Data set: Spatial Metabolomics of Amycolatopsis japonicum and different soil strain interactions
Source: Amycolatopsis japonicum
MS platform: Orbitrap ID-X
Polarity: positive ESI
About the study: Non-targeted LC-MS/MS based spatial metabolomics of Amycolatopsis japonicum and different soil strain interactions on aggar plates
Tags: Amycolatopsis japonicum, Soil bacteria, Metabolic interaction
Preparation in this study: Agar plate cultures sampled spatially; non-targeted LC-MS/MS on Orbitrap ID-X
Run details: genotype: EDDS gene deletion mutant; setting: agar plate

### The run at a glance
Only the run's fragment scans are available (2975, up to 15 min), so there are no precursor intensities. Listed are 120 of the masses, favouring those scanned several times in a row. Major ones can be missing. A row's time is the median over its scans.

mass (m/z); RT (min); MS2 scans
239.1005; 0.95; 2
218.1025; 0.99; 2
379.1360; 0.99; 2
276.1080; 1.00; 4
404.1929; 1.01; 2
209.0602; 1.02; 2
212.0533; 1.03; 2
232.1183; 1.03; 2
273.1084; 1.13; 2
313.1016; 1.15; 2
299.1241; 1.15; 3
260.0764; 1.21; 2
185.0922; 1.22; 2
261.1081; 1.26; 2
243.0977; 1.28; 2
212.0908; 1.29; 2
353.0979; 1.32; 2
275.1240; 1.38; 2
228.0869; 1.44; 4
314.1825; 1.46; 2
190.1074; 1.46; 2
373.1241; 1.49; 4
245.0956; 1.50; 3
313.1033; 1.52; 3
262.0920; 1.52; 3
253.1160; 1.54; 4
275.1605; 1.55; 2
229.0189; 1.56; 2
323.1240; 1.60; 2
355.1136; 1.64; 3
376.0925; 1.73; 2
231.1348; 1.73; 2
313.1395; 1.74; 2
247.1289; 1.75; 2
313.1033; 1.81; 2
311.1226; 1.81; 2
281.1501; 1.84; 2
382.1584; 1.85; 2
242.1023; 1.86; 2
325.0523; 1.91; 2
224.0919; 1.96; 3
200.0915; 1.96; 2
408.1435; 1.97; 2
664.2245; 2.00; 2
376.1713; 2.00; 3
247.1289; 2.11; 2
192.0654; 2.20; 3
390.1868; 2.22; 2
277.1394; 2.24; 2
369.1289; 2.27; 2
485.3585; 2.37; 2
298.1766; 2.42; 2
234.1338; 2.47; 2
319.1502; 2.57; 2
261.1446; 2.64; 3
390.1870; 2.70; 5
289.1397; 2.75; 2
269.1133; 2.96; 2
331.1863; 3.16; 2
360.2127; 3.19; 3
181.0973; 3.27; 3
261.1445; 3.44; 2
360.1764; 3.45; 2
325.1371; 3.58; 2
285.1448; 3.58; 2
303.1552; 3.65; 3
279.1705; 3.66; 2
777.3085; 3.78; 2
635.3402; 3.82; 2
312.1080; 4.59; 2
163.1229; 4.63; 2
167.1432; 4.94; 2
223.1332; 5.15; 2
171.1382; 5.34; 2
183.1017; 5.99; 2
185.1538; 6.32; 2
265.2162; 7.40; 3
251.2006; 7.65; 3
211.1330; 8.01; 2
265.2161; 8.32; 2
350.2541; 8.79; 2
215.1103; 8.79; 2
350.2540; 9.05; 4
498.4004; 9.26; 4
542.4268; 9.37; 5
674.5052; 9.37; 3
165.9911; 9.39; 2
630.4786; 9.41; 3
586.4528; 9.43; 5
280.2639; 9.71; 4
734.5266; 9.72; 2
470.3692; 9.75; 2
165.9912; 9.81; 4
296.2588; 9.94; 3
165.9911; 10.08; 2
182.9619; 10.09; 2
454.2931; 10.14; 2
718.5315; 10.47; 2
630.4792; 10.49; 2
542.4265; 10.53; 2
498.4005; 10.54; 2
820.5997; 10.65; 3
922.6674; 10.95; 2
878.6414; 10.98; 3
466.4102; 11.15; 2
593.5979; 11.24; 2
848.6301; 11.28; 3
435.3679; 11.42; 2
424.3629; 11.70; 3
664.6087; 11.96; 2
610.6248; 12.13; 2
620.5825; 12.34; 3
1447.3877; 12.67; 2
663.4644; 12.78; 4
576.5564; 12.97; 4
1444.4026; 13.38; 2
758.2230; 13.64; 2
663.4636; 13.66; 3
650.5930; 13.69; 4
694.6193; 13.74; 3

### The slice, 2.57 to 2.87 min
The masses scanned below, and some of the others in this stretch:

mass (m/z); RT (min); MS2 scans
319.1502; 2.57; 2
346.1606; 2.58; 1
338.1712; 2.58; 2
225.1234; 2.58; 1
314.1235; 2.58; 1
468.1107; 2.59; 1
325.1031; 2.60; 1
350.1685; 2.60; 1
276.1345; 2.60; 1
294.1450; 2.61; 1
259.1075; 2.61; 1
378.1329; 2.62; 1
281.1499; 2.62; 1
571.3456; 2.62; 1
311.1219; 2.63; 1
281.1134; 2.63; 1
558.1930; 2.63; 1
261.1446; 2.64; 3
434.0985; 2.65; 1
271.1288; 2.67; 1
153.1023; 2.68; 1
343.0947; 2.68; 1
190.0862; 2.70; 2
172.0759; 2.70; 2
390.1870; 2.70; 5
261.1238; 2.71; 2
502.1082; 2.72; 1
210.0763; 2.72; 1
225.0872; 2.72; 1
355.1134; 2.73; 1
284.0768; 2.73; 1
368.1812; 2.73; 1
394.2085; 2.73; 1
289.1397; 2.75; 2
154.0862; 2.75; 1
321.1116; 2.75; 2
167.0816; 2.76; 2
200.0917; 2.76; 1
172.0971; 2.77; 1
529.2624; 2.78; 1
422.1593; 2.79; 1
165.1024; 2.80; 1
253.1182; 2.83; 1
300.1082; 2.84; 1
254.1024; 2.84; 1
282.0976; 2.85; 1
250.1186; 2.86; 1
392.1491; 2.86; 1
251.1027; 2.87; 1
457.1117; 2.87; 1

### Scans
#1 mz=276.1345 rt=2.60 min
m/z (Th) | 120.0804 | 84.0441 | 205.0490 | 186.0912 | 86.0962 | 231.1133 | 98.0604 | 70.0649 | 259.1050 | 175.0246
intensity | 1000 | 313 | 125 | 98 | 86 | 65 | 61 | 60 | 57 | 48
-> Composition C14H18N3O3+; not identified further. A better scan would help confirm this. Confidence 0.98.
Peak formulas, by exact mass:
  231.1133 = C13H15N2O2+ (CH3NO lost)
  186.0912 = C12H12NO+ (C2H6N2O2 lost)
  120.0804 = C8H10N+
  98.0604 = C5H8NO+
  86.0962 = C5H12N+
  84.0441 = C4H6NO+
  70.0649 = C4H8N+

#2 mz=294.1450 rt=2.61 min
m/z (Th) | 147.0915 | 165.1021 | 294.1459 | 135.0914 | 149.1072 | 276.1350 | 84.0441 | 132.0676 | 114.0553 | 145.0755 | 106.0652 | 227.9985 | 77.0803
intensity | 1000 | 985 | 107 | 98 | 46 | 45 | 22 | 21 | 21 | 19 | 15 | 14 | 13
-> Best ion formula, uncertain: C14H20N3O4+. Confidence 0.51.
Peak formulas, by exact mass:
  294.1459 = precursor
  165.1021 = C9H13N2O+
  149.1072 = C9H13N2+
  147.0915 = C9H11N2+
  135.0914 = C8H11N2+

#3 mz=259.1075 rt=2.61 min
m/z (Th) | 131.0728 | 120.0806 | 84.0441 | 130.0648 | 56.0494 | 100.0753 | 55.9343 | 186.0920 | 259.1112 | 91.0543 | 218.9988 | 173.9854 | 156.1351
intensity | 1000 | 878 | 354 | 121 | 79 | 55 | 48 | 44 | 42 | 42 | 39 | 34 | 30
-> Best ion formula, uncertain: C14H15N2O3+. Confidence 0.66.
Peak formulas, by exact mass:
  186.0920 = C12H12NO+ (C2H3NO2 lost)
  131.0728 = C9H9N+•
  130.0648 = C9H8N+
  120.0806 = C8H10N+
  100.0753 = C5H10NO+
  91.0543 = C7H7+
  84.0441 = C4H6NO+
  56.0494 = C3H6N+

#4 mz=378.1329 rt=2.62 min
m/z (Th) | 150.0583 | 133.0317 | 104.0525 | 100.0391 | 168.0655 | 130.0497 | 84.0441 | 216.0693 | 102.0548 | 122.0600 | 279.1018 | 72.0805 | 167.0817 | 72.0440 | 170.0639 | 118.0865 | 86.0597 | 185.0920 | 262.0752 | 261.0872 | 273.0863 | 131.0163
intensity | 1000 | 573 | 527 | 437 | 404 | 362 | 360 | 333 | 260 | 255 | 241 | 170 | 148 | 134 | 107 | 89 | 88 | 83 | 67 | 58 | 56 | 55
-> Likely formula C14H23N3O7S ([M+H]+, ion C14H24N3O7S+). Confidence 0.98.
Ranked candidates for C14H23N3O7S [M+H]+:
  CSCCC(NC(=O)CCC(NC(=O)CNC(C)=O)C(=O)O)C(=O)O (in silico) 19%
  something else 81%
Peak formulas, by exact mass:
  273.0863 = C14H13N2O4+
  261.0872 = C13H13N2O4+
  216.0693 = C9H14NO3S+
  185.0920 = C8H13N2O3+
  170.0639 = C8H12NOS+
  168.0655 = C8H10NO3+
  167.0817 = C8H11N2O2+
  150.0583 = C5H12NO2S+
  133.0317 = C5H9O2S+
  131.0163 = C5H7O2S+
  130.0497 = C5H8NO3+
  122.0600 = C7H8NO+
  118.0865 = C5H12NO2+
  104.0525 = C4H10NS+
  102.0548 = C4H8NO2+
  100.0391 = C4H6NO2+
  86.0597 = C4H8NO+
  84.0441 = C4H6NO+
  72.0805 = C4H10N+
  72.0440 = C3H6NO+

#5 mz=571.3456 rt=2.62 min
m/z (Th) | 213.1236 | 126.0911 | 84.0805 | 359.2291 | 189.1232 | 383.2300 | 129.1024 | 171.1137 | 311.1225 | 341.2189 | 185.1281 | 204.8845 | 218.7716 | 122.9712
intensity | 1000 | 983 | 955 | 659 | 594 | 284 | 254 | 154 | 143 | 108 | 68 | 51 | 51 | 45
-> Likely formula C26H46N6O8 ([M+H]+, ion C26H47N6O8+). Confidence 1.00.
Ranked candidates for C26H46N6O8 [M+H]+:
  CC(=O)NCCCCC(NC(=O)C(CCCCNC(C)=O)NC(=O)C(CCCCNC(C)=O)NC(C)=O)C(=O)O 49%
  2,6-bis(2,6-diacetamidohexanoylamino)hexanoic acid, CC(=O)NCCCCC(NC(C)=O)C(=O)NCCCCC(NC(=O)C(CCCCNC(C)=O)NC(C)=O)C(=O)O 6%
  something else 45%
Peak formulas, by exact mass:
  383.2300 = C20H33NO6+•
  359.2291 = C16H31N4O5+
  311.1225 = C14H19N2O6+
  213.1236 = C10H17N2O3+
  189.1232 = C8H17N2O3+
  185.1281 = C9H17N2O2+
  129.1024 = C6H13N2O+
  126.0911 = C7H12NO+
  84.0805 = C5H10N+

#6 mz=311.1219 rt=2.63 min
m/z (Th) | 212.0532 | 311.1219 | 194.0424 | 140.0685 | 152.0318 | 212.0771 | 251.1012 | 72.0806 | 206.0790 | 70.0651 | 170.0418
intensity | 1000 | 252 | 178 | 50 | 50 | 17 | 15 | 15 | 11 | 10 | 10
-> Likely formula C12H20N2O6 ([M+Na]+, ion C12H20N2NaO6+). Confidence 0.99. Likely class: Carboxylic acids and derivatives.
Ranked candidates for C12H20N2O6 [M+Na]+:
  CC(=O)NC(CCC(=O)NC(C(=O)O)C(C)C)C(=O)O (in silico) 19%
  CCCC(NC(=O)CCC(NC(C)=O)C(=O)O)C(=O)O 8%
  something else 73%
Peak formulas, by exact mass:
  311.1219 = precursor
  212.0532 = C7H11NNaO5+ (C5H9NO lost)
  194.0424 = C7H9NNaO4+
  152.0318 = C5H7NNaO3+
  140.0685 = C5H11NNaO2+

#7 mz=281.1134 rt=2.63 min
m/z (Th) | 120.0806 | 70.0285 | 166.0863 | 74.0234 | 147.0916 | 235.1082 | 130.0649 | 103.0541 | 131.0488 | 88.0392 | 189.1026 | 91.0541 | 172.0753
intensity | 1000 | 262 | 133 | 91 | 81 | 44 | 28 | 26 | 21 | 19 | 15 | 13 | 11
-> Tentatively beta-aspartyl-phenylalanine, NC(CC(=O)NC(Cc1ccccc1)C(=O)O)C(=O)O (C13H16N2O5, [M+H]+). Confidence 0.52.
Ranked candidates for C13H16N2O5 [M+H]+:
  beta-aspartyl-phenylalanine, NC(CC(=O)NC(Cc1ccccc1)C(=O)O)C(=O)O 52%
  Asp-Phe, NC(CC(=O)O)C(=O)NC(Cc1ccccc1)C(=O)O 6%
  something else 42%
Peak formulas, by exact mass:
  235.1082 = C12H15N2O3+ (CH2O2 lost)
  166.0863 = C9H12NO2+
  147.0916 = C9H11N2+
  120.0806 = C8H10N+
  74.0234 = C2H4NO2+
  70.0285 = C3H4NO+

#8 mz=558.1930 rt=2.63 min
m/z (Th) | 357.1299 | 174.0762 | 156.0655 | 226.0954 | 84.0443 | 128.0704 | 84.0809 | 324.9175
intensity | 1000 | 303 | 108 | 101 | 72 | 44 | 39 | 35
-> Low-mass fragments fit 156.0655 C7H10NO3+, 84.0443 C4H6NO+. Candidate ion formulas, none certain: C26H33NNaO11+ 0.14.

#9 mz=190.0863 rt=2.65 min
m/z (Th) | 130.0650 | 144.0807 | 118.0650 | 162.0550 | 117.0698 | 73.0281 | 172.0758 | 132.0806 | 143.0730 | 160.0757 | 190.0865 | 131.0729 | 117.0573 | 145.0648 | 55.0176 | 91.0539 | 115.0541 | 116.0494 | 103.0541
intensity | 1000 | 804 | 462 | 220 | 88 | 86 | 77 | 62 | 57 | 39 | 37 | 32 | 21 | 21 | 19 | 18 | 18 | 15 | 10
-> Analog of Indolelactic acid (O=C(O)C(O)Cc1c[nH]c2ccccc12); mass difference -15.9949, -O. Formula C11H11NO2, [M+H]+. The scaffold is a hypothesis.
Peak formulas, by exact mass:
  190.0865 = precursor
  172.0758 = C11H10NO+ (H2O lost)
  160.0757 = C10H10NO+ (CH2O lost)
  144.0807 = C10H10N+ (CH2O2 lost)
  132.0806 = C9H10N+ (C2H2O2 lost)
  130.0650 = C9H8N+ (C2H4O2 lost)
  118.0650 = C8H8N+ (C3H4O2 lost)
  117.0698 = C9H9+ (C2H3NO2 lost)
  116.0494 = C8H6N+ (C3H6O2 lost)
  115.0541 = C9H7+ (C2H5NO2 lost)
  103.0541 = C8H7+ (C3H5NO2 lost)
  91.0539 = C7H7+ (C4H5NO2 lost)

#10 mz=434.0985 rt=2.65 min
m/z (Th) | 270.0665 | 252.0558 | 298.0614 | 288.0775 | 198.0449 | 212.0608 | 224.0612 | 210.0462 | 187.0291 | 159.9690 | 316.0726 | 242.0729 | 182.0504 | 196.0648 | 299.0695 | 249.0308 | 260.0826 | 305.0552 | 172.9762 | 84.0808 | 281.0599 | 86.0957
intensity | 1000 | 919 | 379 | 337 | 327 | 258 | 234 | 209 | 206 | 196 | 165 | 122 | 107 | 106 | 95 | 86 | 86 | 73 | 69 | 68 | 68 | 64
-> Reads as iron adduct ion (FeC15H26N2O9+). Confidence 0.52.

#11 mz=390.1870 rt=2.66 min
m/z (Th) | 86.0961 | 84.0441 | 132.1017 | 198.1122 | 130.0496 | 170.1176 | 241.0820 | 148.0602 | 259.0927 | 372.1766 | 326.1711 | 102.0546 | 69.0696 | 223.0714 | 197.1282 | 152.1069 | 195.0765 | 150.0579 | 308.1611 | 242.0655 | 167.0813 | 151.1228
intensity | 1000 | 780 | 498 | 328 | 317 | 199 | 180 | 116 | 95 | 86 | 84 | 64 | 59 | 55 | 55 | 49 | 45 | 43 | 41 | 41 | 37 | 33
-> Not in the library, but it fragments like gamma-Glutamylleucine (CC(C)CC(NC(=O)CCC(N)C(=O)O)C(=O)O) offset by +129.0426 = +C5H7NO3. Ion C16H28N3O8+, neutral C16H27N3O8. Treat the relationship as a lead only.
Peak formulas, by exact mass:
  326.1711 = C15H24N3O5+ (CH2O2 + H2O lost)
  259.0927 = C10H15N2O6+
  198.1122 = C10H16NO3+
  197.1282 = C10H17N2O2+
  170.1176 = C9H16NO2+
  152.1069 = C9H14NO+
  132.1017 = C6H14NO2+
  130.0496 = C5H8NO3+
  86.0961 = C5H12N+
  84.0441 = C4H6NO+
  69.0696 = C5H9+

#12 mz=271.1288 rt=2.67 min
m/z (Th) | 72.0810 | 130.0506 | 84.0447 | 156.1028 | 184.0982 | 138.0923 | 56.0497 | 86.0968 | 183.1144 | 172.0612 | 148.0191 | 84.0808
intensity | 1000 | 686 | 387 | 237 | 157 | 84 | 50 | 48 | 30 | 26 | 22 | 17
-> Composition C12H19N2O5+; not identified further. This ion alone may not settle the call. Confidence 0.98.
Peak formulas, by exact mass:
  130.0506 = C5H8NO3+
  86.0968 = C5H12N+
  84.0447 = C4H6NO+
  72.0810 = C4H10N+
  56.0497 = C3H6N+

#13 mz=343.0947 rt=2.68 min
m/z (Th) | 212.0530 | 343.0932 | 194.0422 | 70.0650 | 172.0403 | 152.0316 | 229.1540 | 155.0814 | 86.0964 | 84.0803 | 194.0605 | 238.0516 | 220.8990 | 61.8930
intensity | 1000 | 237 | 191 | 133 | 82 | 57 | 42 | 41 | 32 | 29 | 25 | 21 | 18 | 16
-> Likely formula C12H20N2O6S ([M+Na]+, ion C12H20N2NaO6S+). Confidence 0.99. Likely class: Carboxylic acids and derivatives.
Ranked candidates for C12H20N2O6S [M+Na]+:
  CSCCC(NC(=O)CCC(NC(C)=O)C(=O)O)C(=O)O (in silico) 20%
  CSCCC(NC(=O)C(CCC(=O)O)NC(C)=O)C(=O)O (in silico) 3%
  something else 77%
Peak formulas, by exact mass:
  343.0932 = precursor
  212.0530 = C7H11NNaO5+
  194.0422 = C7H9NNaO4+
  172.0403 = C5H11NNaO2S+
  155.0814 = C7H11N2O2+
  152.0316 = C5H7NNaO3+
  70.0650 = C4H8N+

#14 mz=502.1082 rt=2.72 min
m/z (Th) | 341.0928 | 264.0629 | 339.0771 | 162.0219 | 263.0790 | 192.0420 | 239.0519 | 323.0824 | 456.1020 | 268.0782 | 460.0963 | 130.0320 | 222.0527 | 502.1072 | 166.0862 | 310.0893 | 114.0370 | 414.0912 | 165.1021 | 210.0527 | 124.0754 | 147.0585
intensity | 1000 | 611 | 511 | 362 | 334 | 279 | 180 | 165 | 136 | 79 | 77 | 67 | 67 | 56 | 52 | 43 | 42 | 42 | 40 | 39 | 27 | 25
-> Mass differences fit CH2O2 to 456.1020. Low-mass fragments fit 166.0862 C9H12NO2+.

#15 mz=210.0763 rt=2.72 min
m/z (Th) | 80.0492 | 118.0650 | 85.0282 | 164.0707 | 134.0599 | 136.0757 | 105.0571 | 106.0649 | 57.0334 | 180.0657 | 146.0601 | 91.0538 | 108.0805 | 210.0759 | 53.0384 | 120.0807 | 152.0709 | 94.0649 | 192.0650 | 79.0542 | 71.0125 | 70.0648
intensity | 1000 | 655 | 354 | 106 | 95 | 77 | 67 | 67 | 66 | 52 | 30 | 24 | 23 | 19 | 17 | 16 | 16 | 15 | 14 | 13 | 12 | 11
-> Composition C10H12NO4+; not identified further. Confidence 1.00.
Peak formulas, by exact mass:
  210.0759 = precursor
  180.0657 = C9H10NO3+ (CH2O lost)
  164.0707 = C9H10NO2+ (CH2O2 lost)
  136.0757 = C8H10NO+ (C2H2O3 lost)
  134.0599 = C8H8NO+ (C2H4O3 lost)
  118.0650 = C8H8N+ (C2H4O4 lost)
  106.0649 = C7H8N+
  85.0282 = C4H5O2+
  80.0492 = C5H6N+
  57.0334 = C3H5O+

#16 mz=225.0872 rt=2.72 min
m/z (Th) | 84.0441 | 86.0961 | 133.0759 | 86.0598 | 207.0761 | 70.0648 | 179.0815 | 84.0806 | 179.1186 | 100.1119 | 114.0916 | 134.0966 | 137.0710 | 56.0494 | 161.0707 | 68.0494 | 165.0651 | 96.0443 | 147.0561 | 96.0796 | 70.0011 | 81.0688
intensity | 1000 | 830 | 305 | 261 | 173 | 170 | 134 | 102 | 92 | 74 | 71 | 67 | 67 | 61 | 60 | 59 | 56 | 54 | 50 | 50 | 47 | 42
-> Composition C10H13N2O4+; not identified further. Confidence 0.99.
Peak formulas, by exact mass:
  207.0761 = C10H11N2O3+ (H2O lost)
  179.0815 = C9H11N2O2+ (CH2O2 lost)
  165.0651 = C8H9N2O2+ (C2H4O2 lost)
  161.0707 = C9H9N2O+ (CH2O2 + H2O lost)
  137.0710 = C7H9N2O+ (C3H4O3 lost)
  134.0966 = C9H12N+ (CHNO4 lost)
  133.0759 = C8H9N2+ (C2H4O4 lost)
  96.0443 = C5H6NO+
  86.0598 = C4H8NO+
  84.0806 = C5H10N+
  84.0441 = C4H6NO+
  81.0688 = C6H9+
  70.0648 = C4H8N+
  68.0494 = C4H6N+
  56.0494 = C3H6N+

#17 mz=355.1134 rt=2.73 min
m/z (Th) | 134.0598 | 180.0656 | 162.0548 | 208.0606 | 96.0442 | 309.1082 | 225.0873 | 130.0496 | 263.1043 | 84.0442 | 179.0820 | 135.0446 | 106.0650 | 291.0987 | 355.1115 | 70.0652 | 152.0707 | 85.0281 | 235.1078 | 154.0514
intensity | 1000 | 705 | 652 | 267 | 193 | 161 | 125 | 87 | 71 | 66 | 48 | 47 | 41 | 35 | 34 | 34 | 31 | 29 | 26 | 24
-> Best ion formula, uncertain: C15H19N2O8+. Confidence 0.63.
Peak formulas, by exact mass:
  355.1115 = precursor
  309.1082 = C14H17N2O6+ (CH2O2 lost)
  225.0873 = C10H13N2O4+
  208.0606 = C10H10NO4+
  180.0656 = C9H10NO3+
  179.0820 = C9H11N2O2+
  162.0548 = C9H8NO2+
  135.0446 = C8H7O2+
  134.0598 = C8H8NO+
  130.0496 = C5H8NO3+
  106.0650 = C7H8N+
  96.0442 = C5H6NO+
  84.0442 = C4H6NO+

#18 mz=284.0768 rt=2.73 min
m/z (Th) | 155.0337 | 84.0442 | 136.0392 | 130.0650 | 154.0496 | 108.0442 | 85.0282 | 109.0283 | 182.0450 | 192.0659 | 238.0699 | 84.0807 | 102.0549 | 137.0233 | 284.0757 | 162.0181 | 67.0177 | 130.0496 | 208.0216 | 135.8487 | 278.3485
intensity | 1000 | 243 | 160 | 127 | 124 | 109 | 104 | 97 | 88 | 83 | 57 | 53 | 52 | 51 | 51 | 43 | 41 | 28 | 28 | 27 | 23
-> Likely formula C12H13NO7 ([M+H]+, ion C12H14NO7+). Confidence 0.89. Likely class: Carboxylic acids and derivatives.
Peak formulas, by exact mass:
  284.0757 = precursor
  238.0699 = C11H12NO5+ (CH2O2 lost)
  192.0659 = C10H10NO3+ (C2H4O4 lost)
  182.0450 = C8H8NO4+
  155.0337 = C7H7O4+
  154.0496 = C7H8NO3+
  137.0233 = C7H5O3+
  136.0392 = C7H6NO2+
  130.0650 = C9H8N+
  109.0283 = C6H5O2+
  108.0442 = C6H6NO+
  102.0549 = C4H8NO2+
  85.0282 = C4H5O2+
  84.0807 = C5H10N+
  84.0442 = C4H6NO+
  67.0177 = C4H3O+

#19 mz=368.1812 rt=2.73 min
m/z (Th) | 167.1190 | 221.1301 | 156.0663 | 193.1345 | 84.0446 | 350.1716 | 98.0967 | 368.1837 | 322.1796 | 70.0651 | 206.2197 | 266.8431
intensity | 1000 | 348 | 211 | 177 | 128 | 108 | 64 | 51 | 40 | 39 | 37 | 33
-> Low-mass fragments fit 98.0967 C6H12N+, 84.0446 C4H6NO+.

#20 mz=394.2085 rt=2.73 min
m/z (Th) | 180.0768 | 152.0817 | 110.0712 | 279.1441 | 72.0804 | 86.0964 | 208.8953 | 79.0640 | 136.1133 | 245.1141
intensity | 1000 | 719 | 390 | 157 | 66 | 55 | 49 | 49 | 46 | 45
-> Likely formula C18H27N5O5 ([M+H]+, ion C18H28N5O5+). Confidence 0.98.
Ranked candidates for C18H27N5O5 [M+H]+:
  CC(=O)NC(Cc1cnc[nH]1)C(=O)NC(C(=O)N1CCCC1C(=O)O)C(C)C (in silico) 13%
  something else 87%
Peak formulas, by exact mass:
  279.1441 = C13H19N4O3+
  180.0768 = C8H10N3O2+
  152.0817 = C7H10N3O+
  110.0712 = C5H8N3+
  86.0964 = C5H12N+
  72.0804 = C4H10N+

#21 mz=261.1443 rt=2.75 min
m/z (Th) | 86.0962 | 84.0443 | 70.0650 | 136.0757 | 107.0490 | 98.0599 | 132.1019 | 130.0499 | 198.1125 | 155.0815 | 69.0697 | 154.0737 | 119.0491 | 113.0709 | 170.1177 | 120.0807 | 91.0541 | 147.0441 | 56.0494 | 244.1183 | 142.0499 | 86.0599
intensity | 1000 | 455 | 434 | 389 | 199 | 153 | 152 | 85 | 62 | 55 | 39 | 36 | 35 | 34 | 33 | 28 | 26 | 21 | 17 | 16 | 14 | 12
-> Composition C11H21N2O5+; not identified further. Confidence 0.99.
Peak formulas, by exact mass:
  198.1125 = C10H16NO3+ (CH5NO2 lost)
  155.0815 = C7H11N2O2+
  136.0757 = C8H10NO+
  132.1019 = C6H14NO2+
  130.0499 = C5H8NO3+
  107.0490 = C7H7O+
  98.0599 = C5H8NO+
  86.0962 = C5H12N+
  84.0443 = C4H6NO+
  70.0650 = C4H8N+

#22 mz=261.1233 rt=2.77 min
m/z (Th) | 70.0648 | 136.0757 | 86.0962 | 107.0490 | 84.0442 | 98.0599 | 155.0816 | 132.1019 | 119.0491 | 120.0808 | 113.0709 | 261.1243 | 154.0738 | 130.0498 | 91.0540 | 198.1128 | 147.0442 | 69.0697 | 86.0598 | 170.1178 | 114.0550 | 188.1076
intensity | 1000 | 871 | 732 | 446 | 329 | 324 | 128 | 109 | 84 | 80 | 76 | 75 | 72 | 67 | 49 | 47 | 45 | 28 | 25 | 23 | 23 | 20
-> [M+H]+ of C14H16N2O3. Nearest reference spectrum cyclo(tyrosyl-prolyl), O=C1C(Cc2ccc(O)cc2)N=C(O)C2CCCN12; the fit is partial, so an isomer is as likely.
Peak formulas, by exact mass:
  261.1243 = precursor
  188.1076 = C12H14NO+ (C2H3NO2 lost)
  155.0816 = C7H11N2O2+
  147.0442 = C9H7O2+
  136.0757 = C8H10NO+
  119.0491 = C8H7O+
  113.0709 = C5H9N2O+
  107.0490 = C7H7O+
  98.0599 = C5H8NO+
  70.0648 = C4H8N+

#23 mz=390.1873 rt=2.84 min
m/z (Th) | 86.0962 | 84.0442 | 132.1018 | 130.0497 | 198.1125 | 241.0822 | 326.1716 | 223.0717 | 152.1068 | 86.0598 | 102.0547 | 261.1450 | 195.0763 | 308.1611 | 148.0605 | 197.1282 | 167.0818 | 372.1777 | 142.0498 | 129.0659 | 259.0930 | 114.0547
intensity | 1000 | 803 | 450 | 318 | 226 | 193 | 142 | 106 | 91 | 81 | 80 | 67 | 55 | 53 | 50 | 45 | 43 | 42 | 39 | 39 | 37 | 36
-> Likely formula C16H27N3O8 ([M+H]+, ion C16H28N3O8+). Confidence 1.00.
Peak formulas, by exact mass:
  326.1716 = C15H24N3O5+ (CH2O2 + H2O lost)
  308.1611 = C15H22N3O4+
  261.1450 = C11H21N2O5+
  241.0822 = C10H13N2O5+
  198.1125 = C10H16NO3+
  197.1282 = C10H17N2O2+
  195.0763 = C9H11N2O3+
  167.0818 = C8H11N2O2+
  152.1068 = C9H14NO+
  148.0605 = C5H10NO4+
  132.1018 = C6H14NO2+
  130.0497 = C5H8NO3+
  102.0547 = C4H8NO2+
  86.0962 = C5H12N+
  86.0598 = C4H8NO+
  84.0442 = C4H6NO+

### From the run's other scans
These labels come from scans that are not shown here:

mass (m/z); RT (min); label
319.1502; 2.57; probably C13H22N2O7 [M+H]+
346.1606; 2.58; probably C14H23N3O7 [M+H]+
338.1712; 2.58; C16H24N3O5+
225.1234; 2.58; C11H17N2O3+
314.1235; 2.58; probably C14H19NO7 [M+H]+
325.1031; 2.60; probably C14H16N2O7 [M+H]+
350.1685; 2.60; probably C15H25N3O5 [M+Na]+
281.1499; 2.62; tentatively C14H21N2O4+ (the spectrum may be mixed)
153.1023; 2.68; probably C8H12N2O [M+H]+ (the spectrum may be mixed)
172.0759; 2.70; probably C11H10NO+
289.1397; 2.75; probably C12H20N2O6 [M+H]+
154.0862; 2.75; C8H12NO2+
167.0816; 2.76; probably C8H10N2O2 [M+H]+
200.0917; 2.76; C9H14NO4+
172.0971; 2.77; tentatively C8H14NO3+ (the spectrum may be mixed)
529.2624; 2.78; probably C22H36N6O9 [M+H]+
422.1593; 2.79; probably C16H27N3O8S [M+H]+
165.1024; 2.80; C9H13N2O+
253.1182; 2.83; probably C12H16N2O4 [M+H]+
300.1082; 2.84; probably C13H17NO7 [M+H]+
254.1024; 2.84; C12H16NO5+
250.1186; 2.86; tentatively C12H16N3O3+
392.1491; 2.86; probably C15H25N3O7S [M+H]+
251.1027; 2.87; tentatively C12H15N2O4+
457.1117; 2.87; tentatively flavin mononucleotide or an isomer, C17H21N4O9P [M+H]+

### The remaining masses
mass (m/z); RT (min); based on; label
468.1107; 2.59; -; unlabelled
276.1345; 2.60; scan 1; probably C14H18N3O3+
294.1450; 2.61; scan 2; tentatively C14H20N3O4+
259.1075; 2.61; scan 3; tentatively C14H15N2O3+
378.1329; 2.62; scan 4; probably C14H23N3O7S [M+H]+
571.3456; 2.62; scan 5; probably C26H46N6O8 [M+H]+
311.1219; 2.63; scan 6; probably C12H20N2O6 [M+Na]+
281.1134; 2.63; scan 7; tentatively beta-aspartyl-phenylalanine, C13H16N2O5 [M+H]+
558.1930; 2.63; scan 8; unlabelled
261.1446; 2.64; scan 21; C11H21N2O5+
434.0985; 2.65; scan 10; probably an iron adduct ion
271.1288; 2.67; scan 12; probably C12H19N2O5+
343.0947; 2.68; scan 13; probably C12H20N2O6S [M+Na]+
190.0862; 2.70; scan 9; probably C11H11NO2 [M+H]+
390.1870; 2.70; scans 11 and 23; probably C16H27N3O8 [M+H]+
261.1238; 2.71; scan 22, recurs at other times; tentatively cyclo(tyrosyl-prolyl) or an isomer, C14H16N2O3 [M+H]+ (perhaps background, or a peak's tail)
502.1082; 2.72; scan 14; unlabelled
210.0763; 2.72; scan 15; C10H12NO4+
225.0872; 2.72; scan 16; C10H13N2O4+
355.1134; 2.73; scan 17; tentatively C15H19N2O8+
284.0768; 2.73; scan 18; probably C12H13NO7 [M+H]+
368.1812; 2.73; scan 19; unlabelled
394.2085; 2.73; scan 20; probably C18H27N5O5 [M+H]+
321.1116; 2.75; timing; probably [M+H]+ of the molecule that gives 343.0947 (C12H20N2O6S)
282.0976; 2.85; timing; probably [M+H-H2O]+ of the molecule that gives 300.1082 (C13H17NO7)

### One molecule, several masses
- At 2.68 min, 2 masses probably come from one molecule, C12H20N2O6S: 343.0947 [M+Na]+ and 321.1116 [M+H]+.
- At 2.84 min, 2 masses probably come from one molecule, C13H17NO7: 300.1082 [M+H]+ and 282.0976 [M+H-H2O]+.